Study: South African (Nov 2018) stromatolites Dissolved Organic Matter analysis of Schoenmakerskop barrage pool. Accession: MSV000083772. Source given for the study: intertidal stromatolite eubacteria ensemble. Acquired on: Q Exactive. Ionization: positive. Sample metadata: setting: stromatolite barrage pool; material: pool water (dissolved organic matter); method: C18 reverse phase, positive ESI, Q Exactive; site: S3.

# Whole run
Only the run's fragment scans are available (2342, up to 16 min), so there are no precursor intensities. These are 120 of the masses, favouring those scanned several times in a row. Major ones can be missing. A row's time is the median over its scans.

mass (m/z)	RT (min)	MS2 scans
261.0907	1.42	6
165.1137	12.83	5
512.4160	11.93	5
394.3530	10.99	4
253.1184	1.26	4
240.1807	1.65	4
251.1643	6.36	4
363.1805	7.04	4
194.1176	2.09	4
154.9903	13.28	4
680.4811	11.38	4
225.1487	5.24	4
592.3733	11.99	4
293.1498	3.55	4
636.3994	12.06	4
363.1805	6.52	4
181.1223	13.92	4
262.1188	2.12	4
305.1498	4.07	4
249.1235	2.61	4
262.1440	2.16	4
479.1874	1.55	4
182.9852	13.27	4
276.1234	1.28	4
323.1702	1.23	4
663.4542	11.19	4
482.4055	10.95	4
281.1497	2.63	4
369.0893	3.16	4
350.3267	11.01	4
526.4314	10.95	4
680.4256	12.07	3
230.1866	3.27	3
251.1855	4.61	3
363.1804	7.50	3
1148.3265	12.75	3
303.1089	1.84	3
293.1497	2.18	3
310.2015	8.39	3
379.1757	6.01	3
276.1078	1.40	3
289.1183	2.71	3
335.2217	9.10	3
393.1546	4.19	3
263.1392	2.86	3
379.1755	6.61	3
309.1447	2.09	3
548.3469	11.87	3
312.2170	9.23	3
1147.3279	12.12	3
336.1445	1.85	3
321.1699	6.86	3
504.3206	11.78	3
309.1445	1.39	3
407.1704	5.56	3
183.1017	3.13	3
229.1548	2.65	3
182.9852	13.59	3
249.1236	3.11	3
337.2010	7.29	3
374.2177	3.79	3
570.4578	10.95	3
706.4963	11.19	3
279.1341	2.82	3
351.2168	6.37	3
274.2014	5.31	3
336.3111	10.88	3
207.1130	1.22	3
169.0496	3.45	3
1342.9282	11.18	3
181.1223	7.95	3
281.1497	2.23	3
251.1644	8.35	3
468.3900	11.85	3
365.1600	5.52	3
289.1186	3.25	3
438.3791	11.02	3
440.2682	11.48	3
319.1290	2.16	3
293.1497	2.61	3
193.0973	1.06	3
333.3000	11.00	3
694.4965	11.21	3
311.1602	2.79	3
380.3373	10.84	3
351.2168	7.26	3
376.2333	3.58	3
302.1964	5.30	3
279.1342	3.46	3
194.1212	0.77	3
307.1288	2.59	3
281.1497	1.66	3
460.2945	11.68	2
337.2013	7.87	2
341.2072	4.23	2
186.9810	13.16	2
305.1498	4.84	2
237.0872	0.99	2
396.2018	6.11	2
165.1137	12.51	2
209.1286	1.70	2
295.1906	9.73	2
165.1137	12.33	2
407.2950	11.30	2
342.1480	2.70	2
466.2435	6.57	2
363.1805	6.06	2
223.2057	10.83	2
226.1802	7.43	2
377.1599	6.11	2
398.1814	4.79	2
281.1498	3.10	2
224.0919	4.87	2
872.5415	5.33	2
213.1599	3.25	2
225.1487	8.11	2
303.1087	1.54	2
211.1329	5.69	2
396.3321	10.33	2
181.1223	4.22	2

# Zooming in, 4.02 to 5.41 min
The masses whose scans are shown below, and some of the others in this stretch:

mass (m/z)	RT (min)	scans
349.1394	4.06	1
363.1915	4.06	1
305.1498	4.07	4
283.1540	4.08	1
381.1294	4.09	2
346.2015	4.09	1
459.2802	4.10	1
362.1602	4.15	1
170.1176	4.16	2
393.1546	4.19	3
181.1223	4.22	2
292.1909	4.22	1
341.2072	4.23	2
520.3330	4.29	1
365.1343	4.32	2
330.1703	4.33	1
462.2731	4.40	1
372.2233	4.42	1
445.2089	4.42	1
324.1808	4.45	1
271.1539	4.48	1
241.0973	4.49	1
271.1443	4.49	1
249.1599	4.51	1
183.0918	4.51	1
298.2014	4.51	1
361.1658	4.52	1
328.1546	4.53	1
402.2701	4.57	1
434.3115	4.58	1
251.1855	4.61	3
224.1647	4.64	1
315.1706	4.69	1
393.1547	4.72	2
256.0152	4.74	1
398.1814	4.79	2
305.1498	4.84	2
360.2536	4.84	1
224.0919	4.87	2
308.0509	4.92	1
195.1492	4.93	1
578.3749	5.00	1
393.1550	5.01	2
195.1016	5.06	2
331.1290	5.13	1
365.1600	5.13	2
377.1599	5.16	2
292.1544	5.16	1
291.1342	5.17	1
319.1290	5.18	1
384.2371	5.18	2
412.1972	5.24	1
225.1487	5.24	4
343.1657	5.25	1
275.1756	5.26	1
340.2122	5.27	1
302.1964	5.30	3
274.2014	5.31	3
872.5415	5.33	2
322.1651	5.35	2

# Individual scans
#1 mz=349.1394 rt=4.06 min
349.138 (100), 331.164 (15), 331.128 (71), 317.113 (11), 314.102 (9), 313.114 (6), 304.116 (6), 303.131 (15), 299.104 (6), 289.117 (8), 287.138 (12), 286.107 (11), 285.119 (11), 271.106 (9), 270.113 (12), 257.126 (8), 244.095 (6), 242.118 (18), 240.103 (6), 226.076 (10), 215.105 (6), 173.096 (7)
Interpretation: Ion C17H21N2O6+, likely [M+H]+ of C17H20N2O6; structure open. This scan alone may not settle the call.
Peak assignments: 349.138: C17H21N2O6+ (precursor) | 331.128: C17H19N2O5+ loss of H2O | 317.113: C16H17N2O5+ loss of CH4O | 314.102: C17H16NO5+ loss of H2O + NH3 | 287.138: C16H19N2O3+ loss of CH2O3 | 286.107: C16H16NO4+ loss of CH5NO2 | 270.113: C16H16NO3+ loss of CH5NO3 | 242.118: C15H16NO2+ | 240.103: C15H14NO2+ | 173.096: C12H13O+

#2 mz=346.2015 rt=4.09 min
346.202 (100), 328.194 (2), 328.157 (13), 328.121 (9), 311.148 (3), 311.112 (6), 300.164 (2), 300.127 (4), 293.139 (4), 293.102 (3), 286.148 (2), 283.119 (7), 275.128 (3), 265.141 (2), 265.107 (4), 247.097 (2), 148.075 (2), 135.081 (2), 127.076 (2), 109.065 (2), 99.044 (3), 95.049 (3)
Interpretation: By mass alone: 148.075 C9H10NO+, 127.076 C7H11O2+, 109.065 C7H9O+, 99.044 C5H7O2+, 95.049 C6H7O+.

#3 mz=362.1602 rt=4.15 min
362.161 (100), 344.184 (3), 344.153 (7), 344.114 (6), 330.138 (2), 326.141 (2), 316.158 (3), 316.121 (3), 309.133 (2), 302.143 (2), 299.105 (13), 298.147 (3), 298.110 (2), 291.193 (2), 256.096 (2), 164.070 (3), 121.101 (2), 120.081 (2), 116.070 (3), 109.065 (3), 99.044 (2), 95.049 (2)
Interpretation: Best ion formula, uncertain: C19H24NO6+.

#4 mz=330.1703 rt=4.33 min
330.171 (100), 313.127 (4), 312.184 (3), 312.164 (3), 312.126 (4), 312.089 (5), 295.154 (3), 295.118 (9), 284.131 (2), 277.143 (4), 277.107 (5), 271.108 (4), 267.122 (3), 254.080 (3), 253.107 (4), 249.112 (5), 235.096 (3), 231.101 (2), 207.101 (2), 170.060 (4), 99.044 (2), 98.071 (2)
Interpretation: By mass alone: 99.044 C5H7O2+, 98.071 C4H8N3+.

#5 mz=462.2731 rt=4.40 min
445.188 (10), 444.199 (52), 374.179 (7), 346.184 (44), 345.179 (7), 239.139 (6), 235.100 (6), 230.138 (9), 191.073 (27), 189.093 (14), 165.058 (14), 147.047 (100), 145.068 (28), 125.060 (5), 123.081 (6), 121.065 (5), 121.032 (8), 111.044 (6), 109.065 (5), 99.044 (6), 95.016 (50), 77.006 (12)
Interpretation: By mass alone: 125.060 C7H9O2+, 123.081 C8H11O+, 121.065 C8H9O+, 111.044 C6H7O2+, 109.065 C7H9O+, 99.044 C5H7O2+.

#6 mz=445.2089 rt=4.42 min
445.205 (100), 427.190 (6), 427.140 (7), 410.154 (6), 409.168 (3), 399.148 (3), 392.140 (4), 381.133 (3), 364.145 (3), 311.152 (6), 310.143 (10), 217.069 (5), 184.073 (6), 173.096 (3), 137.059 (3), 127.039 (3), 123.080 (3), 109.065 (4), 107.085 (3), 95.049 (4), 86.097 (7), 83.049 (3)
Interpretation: By mass alone: 173.096 C12H13O+, 127.039 C6H7O3+, 123.080 C8H11O+, 109.065 C7H9O+, 107.085 C8H11+, 95.049 C6H7O+, 86.097 C5H12N+, 83.049 C5H7O+.

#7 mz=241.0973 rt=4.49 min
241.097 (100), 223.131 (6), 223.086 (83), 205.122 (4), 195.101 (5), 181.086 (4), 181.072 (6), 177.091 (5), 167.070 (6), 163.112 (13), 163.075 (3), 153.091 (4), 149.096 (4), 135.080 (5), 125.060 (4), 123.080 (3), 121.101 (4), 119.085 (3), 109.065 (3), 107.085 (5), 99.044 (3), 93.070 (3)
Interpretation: [M+H]+ of C14H12N2O2; a weak lead is O=C(O)CCc1nccc2c1[nH]c1ccccc12 or something close to it.
Peak assignments: 241.097: C14H13N2O2+ (precursor) | 223.086: C14H11N2O+ loss of H2O | 125.060: C7H9O2+ | 99.044: C5H7O2+
Chance of each structure for C14H12N2O2 [M+H]+: 0.10 O=C(O)CCc1nccc2c1[nH]c1ccccc12 | 0.90 not listed

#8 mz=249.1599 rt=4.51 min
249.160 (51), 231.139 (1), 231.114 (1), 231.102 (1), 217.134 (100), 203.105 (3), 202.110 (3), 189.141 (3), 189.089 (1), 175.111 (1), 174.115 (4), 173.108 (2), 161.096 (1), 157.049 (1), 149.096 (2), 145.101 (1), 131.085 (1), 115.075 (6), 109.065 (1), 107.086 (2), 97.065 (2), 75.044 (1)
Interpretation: Ion C14H21N2O2+, likely [M+H]+ of C14H20N2O2; structure open.
Peak assignments: 249.160: C14H21N2O2+ (precursor) | 217.134: C13H17N2O+ loss of CH4O | 115.075: C6H11O2+

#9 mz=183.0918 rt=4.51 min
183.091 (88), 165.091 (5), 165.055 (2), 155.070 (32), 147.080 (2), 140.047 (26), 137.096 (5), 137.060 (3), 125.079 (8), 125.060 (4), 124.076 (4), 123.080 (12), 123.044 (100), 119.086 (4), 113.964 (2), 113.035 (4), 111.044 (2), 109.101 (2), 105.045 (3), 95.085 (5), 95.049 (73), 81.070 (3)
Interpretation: Unknown.

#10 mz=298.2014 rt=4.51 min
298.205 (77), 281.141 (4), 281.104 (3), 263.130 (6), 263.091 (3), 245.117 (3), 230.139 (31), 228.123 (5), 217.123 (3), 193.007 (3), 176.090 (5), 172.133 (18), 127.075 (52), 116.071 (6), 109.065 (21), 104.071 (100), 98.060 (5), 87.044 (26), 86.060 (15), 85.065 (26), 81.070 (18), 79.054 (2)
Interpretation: Mass differences fit C5H8 to 230.139. Formula candidates: C16H28NO4+ 0.81. If C16H28NO4+: fragment formulas: 230.139 C11H20NO4+, 228.123 C11H18NO4+, 172.133 C9H18NO2+, 127.075 C7H11O2+, 116.071 C5H10NO2+, 109.065 C7H9O+, 104.071 C4H10NO2+, 98.060 C5H8NO+, 87.044 C4H7O2+, 86.060 C4H8NO+, 85.065 C5H9O+, 81.070 C6H9+.

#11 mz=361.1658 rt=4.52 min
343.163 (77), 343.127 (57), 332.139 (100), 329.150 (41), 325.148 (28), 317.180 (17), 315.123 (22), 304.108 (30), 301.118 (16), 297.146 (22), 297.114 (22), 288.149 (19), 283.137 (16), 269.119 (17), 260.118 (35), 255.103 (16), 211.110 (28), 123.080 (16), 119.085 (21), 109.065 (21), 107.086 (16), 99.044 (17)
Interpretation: Likely metal adduct ion.

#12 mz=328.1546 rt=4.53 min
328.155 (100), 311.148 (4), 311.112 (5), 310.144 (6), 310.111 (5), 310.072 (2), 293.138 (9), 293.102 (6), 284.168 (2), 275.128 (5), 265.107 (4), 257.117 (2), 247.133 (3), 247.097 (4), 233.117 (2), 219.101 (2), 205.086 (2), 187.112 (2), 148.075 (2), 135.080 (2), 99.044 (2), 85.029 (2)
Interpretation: Ion C19H22NO4+, likely [M+H]+ of C19H21NO4; structure open. This scan alone may not settle the call.
Peak assignments: 328.155: C19H22NO4+ (precursor) | 310.144: C19H20NO3+ loss of H2O | 275.128: C16H19O4+ loss of C3H3N | 257.117: C16H17O3+ loss of C3H5NO | 247.133: C15H19O3+ loss of C4H3NO | 247.097: C14H15O4+ loss of C5H7N | 233.117: C14H17O3+ loss of C5H5NO | 219.101: C13H15O3+ | 205.086: C12H13O3+ | 187.112: C13H15O+ | 148.075: C9H10NO+ | 135.080: C9H11O+ | 99.044: C5H7O2+ | 85.029: C4H5O2+

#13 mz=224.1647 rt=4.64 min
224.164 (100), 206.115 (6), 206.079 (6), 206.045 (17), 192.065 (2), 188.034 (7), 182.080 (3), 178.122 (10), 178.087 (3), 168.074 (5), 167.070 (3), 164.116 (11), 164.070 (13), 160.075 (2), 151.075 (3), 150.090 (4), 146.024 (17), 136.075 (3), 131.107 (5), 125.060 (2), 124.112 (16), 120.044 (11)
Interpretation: Ion C13H22NO2+, likely [M+H]+ of C13H21NO2; structure open.

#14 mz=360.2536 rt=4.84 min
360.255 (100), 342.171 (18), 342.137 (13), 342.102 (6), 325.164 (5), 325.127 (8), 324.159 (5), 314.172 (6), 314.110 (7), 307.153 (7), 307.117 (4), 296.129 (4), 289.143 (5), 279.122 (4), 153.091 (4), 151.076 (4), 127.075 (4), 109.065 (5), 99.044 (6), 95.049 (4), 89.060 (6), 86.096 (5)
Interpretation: By mass alone: 151.076 C9H11O2+, 127.075 C7H11O2+, 109.065 C7H9O+, 99.044 C5H7O2+, 95.049 C6H7O+, 89.060 C4H9O2+, 86.096 C5H12N+.

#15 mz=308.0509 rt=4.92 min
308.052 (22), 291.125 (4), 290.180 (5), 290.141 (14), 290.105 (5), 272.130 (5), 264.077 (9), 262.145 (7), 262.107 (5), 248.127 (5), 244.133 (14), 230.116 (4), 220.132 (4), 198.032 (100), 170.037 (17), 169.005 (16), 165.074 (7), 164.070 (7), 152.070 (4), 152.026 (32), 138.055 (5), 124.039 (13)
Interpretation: [M+H]+ of C15H14ClNO2S, probably Clopidogrel carboxylic acid, O=C(O)C(c1ccccc1Cl)N1CCc2sccc2C1.
Peak assignments: 308.052: C15H15ClNO2S+ (precursor) | 198.032: C9H9ClNO2+ | 170.037: C8H9ClNO+ | 169.005: C8H6ClO2+ from *C(C(=O)O)c1ccccc1Cl | 165.074: C10H13S+ | 164.070: C9H10NO2+ | 152.026: C8H7ClN+ | 138.055: C7H8NO2+ | 124.039: C6H6NO2+
Chance of each structure for C15H14ClNO2S [M+H]+: 0.82 Clopidogrel carboxylic acid, O=C(O)C(c1ccccc1Cl)N1CCc2sccc2C1 | 0.18 not listed

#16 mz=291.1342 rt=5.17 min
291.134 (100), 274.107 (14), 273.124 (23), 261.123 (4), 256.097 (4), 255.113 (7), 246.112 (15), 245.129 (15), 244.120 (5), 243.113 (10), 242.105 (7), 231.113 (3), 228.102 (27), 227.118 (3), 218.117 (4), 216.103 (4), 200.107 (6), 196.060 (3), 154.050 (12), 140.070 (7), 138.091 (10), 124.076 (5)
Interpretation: Ion C15H19N2O4+, likely [M+H]+ of C15H18N2O4; structure open.
Peak assignments: 291.134: C15H19N2O4+ (precursor) | 274.107: C15H16NO4+ loss of NH3 | 273.124: C15H17N2O3+ loss of H2O | 261.123: C14H17N2O3+ loss of CH2O | 256.097: C15H14NO3+ loss of H2O + NH3 | 255.113: C15H15N2O2+ loss of 2 H2O | 246.112: C14H16NO3+ loss of CH3NO | 245.129: C14H17N2O2+ loss of CH2O2 | 244.120: C14H16N2O2+• | 243.113: C14H15N2O2+ loss of CH4O2 | 242.105: C14H14N2O2+• | 231.113: C13H15N2O2+ loss of C2H4O2 | 228.102: C14H14NO2+ loss of CH5NO2 | 227.118: C14H15N2O+ loss of CH2O2 + H2O | 218.117: C13H16NO2+ loss of C2H3NO2 | 216.103: C13H14NO2+ loss of C2H5NO2 | 200.107: C13H14NO+ loss of C2H5NO3 | 196.060: C9H10NO4+ loss of C6H9N | 154.050: C7H8NO3+ | 140.070: C7H10NO2+ | 138.091: C8H12NO+ | 124.076: C7H10NO+

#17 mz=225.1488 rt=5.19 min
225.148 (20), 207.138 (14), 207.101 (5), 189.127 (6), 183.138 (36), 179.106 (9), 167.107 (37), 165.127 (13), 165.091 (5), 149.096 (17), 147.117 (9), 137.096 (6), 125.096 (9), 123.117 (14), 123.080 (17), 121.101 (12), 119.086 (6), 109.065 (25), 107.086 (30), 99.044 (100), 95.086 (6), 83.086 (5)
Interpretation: Composition C13H21O3+; not identified further.
Peak assignments: 225.148: C13H21O3+ (precursor) | 207.138: C13H19O2+ loss of H2O | 189.127: C13H17O+ loss of 2 H2O | 183.138: C11H19O2+ loss of C2H2O | 179.106: C11H15O2+ loss of C2H6O | 167.107: C10H15O2+ loss of C3H6O | 165.127: C11H17O+ loss of C2H4O2 | 165.091: C10H13O2+ loss of C3H8O | 149.096: C10H13O+ loss of C3H8O2 | 147.117: C11H15+ loss of C2H6O3 | 137.096: C9H13O+ loss of C4H8O2 | 125.096: C8H13O+ | 123.117: C9H15+ | 123.080: C8H11O+ | 119.086: C9H11+ | 109.065: C7H9O+ | 107.086: C8H11+ | 99.044: C5H7O2+ | 95.086: C7H11+ | 83.086: C6H11+

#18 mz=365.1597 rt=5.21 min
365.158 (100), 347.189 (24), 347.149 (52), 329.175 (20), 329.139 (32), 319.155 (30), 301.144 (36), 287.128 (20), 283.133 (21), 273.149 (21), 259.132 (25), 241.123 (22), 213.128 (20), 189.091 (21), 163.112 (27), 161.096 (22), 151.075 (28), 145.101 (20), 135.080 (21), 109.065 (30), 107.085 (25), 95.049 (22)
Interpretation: Ion C19H25O7+, likely [M+H]+ of C19H24O7; structure open.
Peak assignments: 365.158: C19H25O7+ (precursor) | 347.149: C19H23O6+ loss of H2O | 329.139: C19H21O5+ loss of 2 H2O | 319.155: C18H23O5+ loss of CH2O2 | 301.144: C18H21O4+ loss of CH2O2 + H2O | 287.128: C17H19O4+ loss of C2H6O3 | 283.133: C18H19O3+ | 273.149: C17H21O3+ loss of C2H4O4 | 259.132: C16H19O3+ | 241.123: C16H17O2+ | 213.128: C15H17O+ | 189.091: C12H13O2+ | 163.112: C11H15O+ | 161.096: C11H13O+ | 151.075: C9H11O2+ | 145.101: C11H13+ | 135.080: C9H11O+ | 109.065: C7H9O+ | 107.085: C8H11+ | 95.049: C6H7O+
Chance of each structure for C19H24O7 [M+H]+: 0.07 abyssomicin 4, CC1CCC(=O)C2=C3OC4(C)C(C)CC3(OC2=O)C(C(O)CC1=O)C4O | 0.06 Neoabyssomicin A2, CC1CCC(=O)C2C(=O)OC34CC(C)C(C)(OC3=O)C(O)C4C2CC1=O | 0.03 CC1CC2OC(=O)C3(C)C2C(CC2(C)OC1=CC2=O)OC3(O)C1(C)CO1 | 0.84 not listed

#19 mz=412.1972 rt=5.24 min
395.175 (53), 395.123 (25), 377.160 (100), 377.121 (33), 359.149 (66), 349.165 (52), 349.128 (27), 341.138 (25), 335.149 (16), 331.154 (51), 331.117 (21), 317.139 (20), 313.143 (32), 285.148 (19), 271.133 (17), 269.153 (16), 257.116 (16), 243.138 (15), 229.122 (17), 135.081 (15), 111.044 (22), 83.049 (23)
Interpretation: Ion C20H30NO8+, likely [M+NH4]+ of C20H26O8; structure open.
Peak assignments: 377.160: C20H25O7+ loss of H2O + NH3 | 359.149: C20H23O6+ loss of 2 H2O + NH3 | 349.165: C19H25O6+ loss of CH5NO2 | 349.128: C18H21O7+ | 341.138: C20H21O5+ | 335.149: C18H23O6+ loss of C2H7NO2 | 331.154: C19H23O5+ | 331.117: C18H19O6+ | 317.139: C18H21O5+ | 313.143: C19H21O4+ | 285.148: C18H21O3+ | 271.133: C17H19O3+ | 269.153: C18H21O2+ | 243.138: C16H19O2+ | 229.122: C15H17O2+ | 135.081: C9H11O+ | 111.044: C6H7O2+ | 83.049: C5H7O+

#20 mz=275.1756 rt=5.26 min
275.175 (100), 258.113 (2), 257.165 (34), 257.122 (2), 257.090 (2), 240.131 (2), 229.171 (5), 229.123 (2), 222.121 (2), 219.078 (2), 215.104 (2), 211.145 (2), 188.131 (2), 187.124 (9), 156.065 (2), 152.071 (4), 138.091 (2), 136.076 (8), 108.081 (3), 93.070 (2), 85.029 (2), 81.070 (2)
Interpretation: Ion C16H23N2O2+, likely [M+H]+ of C16H22N2O2; structure open.
Peak assignments: 275.175: C16H23N2O2+ (precursor) | 257.165: C16H21N2O+ loss of H2O | 229.171: C15H21N2+ loss of CH2O2 | 229.123: C15H17O2+ loss of CH6N2 | 211.145: C11H19N2O2+ loss of C5H4 | 187.124: C12H15N2+ loss of C4H8O2 | 152.071: C8H10NO2+ | 138.091: C8H12NO+ | 136.076: C8H10NO+ | 108.081: C7H10N+ | 93.070: C7H9+ | 85.029: C4H5O2+ | 81.070: C6H9+
Chance of each structure for C16H22N2O2 [M+H]+: 0.28 CC(C)(Cc1nc2ccc(C(C)(C)C)cc2[nH]1)C(=O)O | 0.03 CC(C)c1ccc2c(c1)nc(CC(C)(C)C(=O)O)n2C | 0.69 not listed

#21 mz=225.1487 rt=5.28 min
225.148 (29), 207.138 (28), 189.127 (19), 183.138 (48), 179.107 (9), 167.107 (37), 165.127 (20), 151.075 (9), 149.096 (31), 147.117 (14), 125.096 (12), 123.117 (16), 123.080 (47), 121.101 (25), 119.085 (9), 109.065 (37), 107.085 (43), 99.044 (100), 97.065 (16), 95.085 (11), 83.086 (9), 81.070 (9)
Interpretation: Ion C13H21O3+, likely [M+H]+ of C13H20O3; structure open.
Peak assignments: 225.148: C13H21O3+ (precursor) | 207.138: C13H19O2+ loss of H2O | 189.127: C13H17O+ loss of 2 H2O | 183.138: C11H19O2+ loss of C2H2O | 179.107: C11H15O2+ loss of C2H6O | 167.107: C10H15O2+ loss of C3H6O | 165.127: C11H17O+ loss of C2H4O2 | 151.075: C9H11O2+ loss of C4H10O | 149.096: C10H13O+ loss of C3H8O2 | 147.117: C11H15+ loss of C2H6O3 | 125.096: C8H13O+ | 123.117: C9H15+ | 123.080: C8H11O+ | 119.085: C9H11+ | 109.065: C7H9O+ | 107.085: C8H11+ | 99.044: C5H7O2+ | 97.065: C6H9O+ | 95.085: C7H11+ | 83.086: C6H11+ | 81.070: C6H9+

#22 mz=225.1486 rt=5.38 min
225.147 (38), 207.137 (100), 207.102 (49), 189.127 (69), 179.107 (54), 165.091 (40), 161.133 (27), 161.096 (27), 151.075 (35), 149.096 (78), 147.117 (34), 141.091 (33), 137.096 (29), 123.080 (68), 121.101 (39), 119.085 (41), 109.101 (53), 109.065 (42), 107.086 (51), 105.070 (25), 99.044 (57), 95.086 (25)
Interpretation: Ion C13H21O3+, likely [M+H]+ of C13H20O3; structure open.
Peak assignments: 225.147: C13H21O3+ (precursor) | 207.137: C13H19O2+ loss of H2O | 189.127: C13H17O+ loss of 2 H2O | 179.107: C11H15O2+ loss of C2H6O | 165.091: C10H13O2+ loss of C3H8O | 161.133: C12H17+ loss of CH2O2 + H2O | 161.096: C11H13O+ | 151.075: C9H11O2+ loss of C4H10O | 149.096: C10H13O+ loss of C3H8O2 | 147.117: C11H15+ loss of C2H6O3 | 141.091: C8H13O2+ loss of C5H8O | 137.096: C9H13O+ loss of C4H8O2 | 123.080: C8H11O+ | 119.085: C9H11+ | 109.101: C8H13+ | 109.065: C7H9O+ | 107.086: C8H11+ | 105.070: C8H9+ | 99.044: C5H7O2+ | 95.086: C7H11+

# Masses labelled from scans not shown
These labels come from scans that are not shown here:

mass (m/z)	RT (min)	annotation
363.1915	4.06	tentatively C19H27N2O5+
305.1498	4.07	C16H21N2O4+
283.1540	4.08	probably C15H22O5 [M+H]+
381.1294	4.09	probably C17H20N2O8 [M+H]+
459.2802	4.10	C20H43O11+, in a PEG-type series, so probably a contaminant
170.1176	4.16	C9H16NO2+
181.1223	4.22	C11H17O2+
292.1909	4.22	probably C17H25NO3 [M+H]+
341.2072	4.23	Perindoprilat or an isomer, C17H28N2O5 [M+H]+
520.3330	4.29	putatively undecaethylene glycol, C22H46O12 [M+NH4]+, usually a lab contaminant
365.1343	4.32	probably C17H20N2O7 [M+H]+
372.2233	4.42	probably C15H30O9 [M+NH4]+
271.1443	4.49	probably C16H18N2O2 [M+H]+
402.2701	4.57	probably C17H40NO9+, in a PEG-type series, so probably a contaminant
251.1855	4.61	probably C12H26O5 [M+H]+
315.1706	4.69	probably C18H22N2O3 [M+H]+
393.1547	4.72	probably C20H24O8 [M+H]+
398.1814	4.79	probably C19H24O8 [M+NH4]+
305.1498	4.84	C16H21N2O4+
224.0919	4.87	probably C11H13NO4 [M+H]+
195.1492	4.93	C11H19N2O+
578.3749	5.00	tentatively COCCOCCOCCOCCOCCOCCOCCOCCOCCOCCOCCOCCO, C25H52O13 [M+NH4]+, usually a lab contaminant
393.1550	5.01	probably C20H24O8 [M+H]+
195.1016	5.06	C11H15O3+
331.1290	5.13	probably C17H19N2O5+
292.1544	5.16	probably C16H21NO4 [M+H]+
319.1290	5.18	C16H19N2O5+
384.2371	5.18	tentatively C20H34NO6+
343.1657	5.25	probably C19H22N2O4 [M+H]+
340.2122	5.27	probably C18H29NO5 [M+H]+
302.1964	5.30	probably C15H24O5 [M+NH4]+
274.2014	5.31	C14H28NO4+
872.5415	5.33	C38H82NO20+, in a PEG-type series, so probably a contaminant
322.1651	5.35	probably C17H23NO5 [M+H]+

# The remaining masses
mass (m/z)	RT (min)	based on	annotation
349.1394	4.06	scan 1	probably C17H20N2O6 [M+H]+
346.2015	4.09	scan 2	unknown
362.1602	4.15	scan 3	tentatively C19H24NO6+
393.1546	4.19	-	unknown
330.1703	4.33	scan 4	unknown
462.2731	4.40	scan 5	unknown
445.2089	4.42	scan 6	unknown
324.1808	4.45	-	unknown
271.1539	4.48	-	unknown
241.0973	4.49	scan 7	tentatively O=C(O)CCc1nccc2c1[nH]c1ccccc12 or an isomer, C14H12N2O2 [M+H]+
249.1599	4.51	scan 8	probably C14H20N2O2 [M+H]+
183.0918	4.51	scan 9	unknown
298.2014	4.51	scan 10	unknown
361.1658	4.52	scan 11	probably a metal adduct ion
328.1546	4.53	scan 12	probably C19H21NO4 [M+H]+
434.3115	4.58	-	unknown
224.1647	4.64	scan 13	probably C13H21NO2 [M+H]+
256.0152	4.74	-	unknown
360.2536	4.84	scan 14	unknown
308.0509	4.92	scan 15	likely Clopidogrel carboxylic acid, C15H14ClNO2S [M+H]+
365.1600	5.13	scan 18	probably C19H24O7 [M+H]+
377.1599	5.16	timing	probably [M+H-H2O]+ of the molecule that gives 412.1972 (C20H26O8)
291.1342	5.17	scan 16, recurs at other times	probably C15H18N2O4 [M+H]+ (perhaps background, or a peak's tail)
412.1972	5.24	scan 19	probably C20H26O8 [M+NH4]+
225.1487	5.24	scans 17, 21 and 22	probably C13H20O3 [M+H]+
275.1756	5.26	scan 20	probably C16H22N2O2 [M+H]+

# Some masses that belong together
- At 5.24 min, 2 masses probably come from one molecule, C20H26O8: 412.1972 [M+NH4]+ and 377.1599 [M+H-H2O]+.